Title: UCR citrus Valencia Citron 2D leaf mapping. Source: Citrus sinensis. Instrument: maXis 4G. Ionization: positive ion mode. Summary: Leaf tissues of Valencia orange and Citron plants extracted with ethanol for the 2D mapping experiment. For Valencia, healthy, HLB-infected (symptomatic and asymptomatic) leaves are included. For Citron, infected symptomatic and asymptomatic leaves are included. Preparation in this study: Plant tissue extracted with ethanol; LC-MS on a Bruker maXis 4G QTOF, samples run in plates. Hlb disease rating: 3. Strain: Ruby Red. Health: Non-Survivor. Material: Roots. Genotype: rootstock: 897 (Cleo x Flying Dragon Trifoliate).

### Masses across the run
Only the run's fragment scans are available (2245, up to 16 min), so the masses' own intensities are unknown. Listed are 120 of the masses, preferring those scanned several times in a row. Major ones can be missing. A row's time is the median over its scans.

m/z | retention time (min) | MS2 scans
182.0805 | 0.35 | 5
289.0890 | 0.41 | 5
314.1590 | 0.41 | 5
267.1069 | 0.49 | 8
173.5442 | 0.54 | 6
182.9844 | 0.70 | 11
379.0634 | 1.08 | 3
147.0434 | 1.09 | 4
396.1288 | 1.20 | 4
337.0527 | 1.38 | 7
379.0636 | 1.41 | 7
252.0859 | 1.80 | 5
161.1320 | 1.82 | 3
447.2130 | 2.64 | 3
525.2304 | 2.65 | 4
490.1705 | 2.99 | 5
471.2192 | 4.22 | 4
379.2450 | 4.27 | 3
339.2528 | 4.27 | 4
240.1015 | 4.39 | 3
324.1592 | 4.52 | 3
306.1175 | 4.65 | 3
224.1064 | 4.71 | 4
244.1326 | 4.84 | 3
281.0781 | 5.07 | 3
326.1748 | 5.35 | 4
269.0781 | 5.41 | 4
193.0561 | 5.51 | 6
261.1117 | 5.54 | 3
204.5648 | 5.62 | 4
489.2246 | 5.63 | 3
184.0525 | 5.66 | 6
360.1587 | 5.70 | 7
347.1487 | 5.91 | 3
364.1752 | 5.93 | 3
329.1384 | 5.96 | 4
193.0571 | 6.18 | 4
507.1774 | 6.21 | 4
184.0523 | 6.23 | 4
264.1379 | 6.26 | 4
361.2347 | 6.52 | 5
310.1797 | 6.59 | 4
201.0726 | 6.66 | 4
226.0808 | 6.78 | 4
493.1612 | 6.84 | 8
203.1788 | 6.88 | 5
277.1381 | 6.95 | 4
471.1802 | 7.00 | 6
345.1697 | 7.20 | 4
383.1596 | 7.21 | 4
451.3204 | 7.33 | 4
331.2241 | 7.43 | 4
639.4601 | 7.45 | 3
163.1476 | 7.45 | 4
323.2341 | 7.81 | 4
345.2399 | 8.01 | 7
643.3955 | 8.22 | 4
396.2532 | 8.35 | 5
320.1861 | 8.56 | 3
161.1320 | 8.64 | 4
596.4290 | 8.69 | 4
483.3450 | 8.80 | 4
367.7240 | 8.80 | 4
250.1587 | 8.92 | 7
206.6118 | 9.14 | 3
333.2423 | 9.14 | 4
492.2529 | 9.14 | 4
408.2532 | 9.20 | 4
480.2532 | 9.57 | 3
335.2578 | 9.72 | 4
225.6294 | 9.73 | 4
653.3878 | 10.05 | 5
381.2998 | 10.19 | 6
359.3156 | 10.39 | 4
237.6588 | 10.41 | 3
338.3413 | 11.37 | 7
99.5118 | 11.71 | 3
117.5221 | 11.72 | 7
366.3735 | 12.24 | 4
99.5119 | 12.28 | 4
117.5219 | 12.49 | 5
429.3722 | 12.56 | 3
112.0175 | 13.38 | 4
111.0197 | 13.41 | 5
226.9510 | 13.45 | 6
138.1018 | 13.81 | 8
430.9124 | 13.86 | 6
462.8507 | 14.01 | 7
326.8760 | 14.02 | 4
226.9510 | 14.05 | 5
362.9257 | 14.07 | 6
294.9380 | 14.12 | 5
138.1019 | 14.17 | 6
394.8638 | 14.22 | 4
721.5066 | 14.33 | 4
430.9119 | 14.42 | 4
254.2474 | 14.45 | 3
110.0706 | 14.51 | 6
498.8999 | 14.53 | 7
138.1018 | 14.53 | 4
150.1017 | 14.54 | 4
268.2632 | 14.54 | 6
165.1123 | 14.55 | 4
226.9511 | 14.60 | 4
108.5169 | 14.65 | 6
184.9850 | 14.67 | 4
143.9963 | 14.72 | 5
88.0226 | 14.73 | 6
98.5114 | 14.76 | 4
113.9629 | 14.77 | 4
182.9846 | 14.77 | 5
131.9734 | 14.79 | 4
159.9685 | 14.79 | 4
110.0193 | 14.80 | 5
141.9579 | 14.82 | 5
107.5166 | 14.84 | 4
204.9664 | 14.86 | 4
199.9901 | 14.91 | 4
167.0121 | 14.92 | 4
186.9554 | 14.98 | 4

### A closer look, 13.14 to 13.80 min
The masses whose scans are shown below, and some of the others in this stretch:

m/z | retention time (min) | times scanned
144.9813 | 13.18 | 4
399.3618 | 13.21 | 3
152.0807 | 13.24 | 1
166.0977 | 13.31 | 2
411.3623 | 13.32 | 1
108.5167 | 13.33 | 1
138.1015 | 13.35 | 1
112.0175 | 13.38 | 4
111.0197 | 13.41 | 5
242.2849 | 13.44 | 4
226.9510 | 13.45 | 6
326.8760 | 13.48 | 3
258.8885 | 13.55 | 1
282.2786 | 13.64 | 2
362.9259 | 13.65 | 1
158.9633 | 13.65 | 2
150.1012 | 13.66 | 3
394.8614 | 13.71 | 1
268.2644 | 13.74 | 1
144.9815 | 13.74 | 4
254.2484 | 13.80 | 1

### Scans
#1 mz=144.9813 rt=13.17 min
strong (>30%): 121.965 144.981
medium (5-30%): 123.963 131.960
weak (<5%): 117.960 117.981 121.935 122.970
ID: Likely inorganic or metal-containing ion.

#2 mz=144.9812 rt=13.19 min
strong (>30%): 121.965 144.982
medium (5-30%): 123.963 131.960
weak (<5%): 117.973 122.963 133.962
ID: Likely inorganic or metal-containing ion.

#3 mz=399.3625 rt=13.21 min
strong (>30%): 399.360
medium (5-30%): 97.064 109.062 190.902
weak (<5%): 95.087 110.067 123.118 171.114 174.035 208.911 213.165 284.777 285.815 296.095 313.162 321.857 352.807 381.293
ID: Ion formula probably C28H47O+. This scan alone may not settle the call.

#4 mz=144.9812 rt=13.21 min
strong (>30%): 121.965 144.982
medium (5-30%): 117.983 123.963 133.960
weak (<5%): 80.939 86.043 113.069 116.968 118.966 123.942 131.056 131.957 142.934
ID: Likely inorganic or metal-containing ion.

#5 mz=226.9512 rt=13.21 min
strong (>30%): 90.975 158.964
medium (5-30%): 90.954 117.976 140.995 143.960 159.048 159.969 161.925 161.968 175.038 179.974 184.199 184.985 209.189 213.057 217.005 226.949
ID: Likely salt cluster ion. This scan alone may not settle the call.

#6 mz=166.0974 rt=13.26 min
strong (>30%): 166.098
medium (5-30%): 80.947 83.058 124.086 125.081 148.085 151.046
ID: C8H12N3O+; most likely C8H11N3O as [M+H]+. No structure assigned.

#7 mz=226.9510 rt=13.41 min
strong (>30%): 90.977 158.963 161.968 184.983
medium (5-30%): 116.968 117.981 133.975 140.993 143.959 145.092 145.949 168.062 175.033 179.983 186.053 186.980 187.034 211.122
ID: Likely salt cluster ion.

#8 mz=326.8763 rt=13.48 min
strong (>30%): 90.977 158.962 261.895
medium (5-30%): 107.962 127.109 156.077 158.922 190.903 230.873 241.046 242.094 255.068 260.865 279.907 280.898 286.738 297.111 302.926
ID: Likely inorganic or metal-containing ion. This scan alone may not settle the call.

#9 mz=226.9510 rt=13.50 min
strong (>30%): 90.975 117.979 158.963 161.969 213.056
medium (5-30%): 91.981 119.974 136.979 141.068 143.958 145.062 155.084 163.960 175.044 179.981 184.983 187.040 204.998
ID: Likely salt cluster ion.

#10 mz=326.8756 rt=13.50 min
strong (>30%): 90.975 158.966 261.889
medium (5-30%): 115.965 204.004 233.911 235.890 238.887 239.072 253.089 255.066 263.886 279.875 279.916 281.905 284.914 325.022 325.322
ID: Likely inorganic or metal-containing ion. This scan alone may not settle the call.

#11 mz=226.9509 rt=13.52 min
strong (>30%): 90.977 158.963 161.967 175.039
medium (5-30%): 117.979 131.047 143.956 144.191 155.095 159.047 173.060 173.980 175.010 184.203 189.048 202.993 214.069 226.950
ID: Likely salt cluster ion. This scan alone may not settle the call.

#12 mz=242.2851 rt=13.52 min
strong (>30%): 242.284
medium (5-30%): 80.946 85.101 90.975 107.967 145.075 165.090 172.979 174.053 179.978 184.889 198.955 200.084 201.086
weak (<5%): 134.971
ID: The ion is C16H36N+. This scan alone may not settle the call.

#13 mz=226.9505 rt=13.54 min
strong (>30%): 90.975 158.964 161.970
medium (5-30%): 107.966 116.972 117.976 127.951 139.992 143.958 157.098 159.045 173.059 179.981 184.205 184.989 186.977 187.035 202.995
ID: Likely salt cluster ion. This scan alone may not settle the call.

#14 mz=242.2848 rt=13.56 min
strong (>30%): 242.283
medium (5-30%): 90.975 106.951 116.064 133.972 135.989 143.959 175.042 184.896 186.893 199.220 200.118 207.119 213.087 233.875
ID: The ion is C16H36N+. This scan alone may not settle the call.

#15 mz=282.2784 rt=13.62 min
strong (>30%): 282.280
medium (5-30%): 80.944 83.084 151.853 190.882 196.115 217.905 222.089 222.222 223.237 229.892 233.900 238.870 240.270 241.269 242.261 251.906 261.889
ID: Ion formula probably C18H36NO+. This scan alone may not settle the call.

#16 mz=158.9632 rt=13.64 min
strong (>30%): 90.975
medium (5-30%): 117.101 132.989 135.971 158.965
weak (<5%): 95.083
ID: Likely salt cluster ion. This scan alone may not settle the call.

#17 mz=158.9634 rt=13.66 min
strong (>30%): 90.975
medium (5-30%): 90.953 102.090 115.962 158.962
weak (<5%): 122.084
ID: Likely salt cluster ion. This scan alone may not settle the call.

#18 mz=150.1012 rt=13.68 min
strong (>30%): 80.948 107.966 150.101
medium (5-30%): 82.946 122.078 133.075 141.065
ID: Ion formula probably C8H12N3+.

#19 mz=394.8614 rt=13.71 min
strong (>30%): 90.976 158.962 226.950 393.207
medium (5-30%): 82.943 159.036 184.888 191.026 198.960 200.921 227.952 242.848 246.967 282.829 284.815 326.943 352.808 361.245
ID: Probably not a sample metabolite as such: salt cluster ion, C3H7O8Cl2Na5K+. This scan alone may not settle the call.

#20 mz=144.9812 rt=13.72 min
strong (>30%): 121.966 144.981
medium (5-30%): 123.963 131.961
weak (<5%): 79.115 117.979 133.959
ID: Likely inorganic or metal-containing ion.

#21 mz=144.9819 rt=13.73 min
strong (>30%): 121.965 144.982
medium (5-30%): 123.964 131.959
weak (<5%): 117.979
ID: Likely inorganic or metal-containing ion.

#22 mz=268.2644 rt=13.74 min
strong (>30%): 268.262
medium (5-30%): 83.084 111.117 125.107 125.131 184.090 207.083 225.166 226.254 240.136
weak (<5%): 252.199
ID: Ion formula probably C17H34NO+. This scan alone may not settle the call.

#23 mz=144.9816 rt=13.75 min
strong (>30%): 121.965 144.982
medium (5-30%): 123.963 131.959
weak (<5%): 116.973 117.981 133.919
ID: Likely inorganic or metal-containing ion.

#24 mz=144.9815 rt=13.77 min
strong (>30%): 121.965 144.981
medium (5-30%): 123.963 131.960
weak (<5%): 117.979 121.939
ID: Likely inorganic or metal-containing ion.

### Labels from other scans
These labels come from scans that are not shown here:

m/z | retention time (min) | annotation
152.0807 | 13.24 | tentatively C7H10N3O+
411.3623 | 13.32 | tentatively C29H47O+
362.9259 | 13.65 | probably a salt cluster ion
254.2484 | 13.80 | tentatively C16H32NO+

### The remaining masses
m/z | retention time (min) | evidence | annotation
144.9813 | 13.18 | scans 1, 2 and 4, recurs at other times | probably an inorganic or metal-containing ion (perhaps background, or a peak's tail)
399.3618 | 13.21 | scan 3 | tentatively C28H47O+
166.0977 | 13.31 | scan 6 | probably C8H11N3O [M+H]+
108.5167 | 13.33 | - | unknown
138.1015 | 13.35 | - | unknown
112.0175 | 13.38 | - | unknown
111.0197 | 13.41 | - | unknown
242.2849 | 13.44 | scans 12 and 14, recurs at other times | probably C16H36N+ (perhaps background, or a peak's tail)
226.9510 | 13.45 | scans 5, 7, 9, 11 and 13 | probably a salt cluster ion
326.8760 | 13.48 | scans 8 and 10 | probably an inorganic or metal-containing ion
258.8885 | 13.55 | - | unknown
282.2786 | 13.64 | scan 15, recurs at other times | tentatively C18H36NO+ (perhaps background, or a peak's tail)
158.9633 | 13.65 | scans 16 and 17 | probably a salt cluster ion
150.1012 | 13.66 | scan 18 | tentatively C8H12N3+
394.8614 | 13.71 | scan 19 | probably a salt cluster ion
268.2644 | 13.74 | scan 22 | tentatively C17H34NO+
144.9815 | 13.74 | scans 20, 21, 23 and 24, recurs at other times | probably an inorganic or metal-containing ion (perhaps background, or a peak's tail)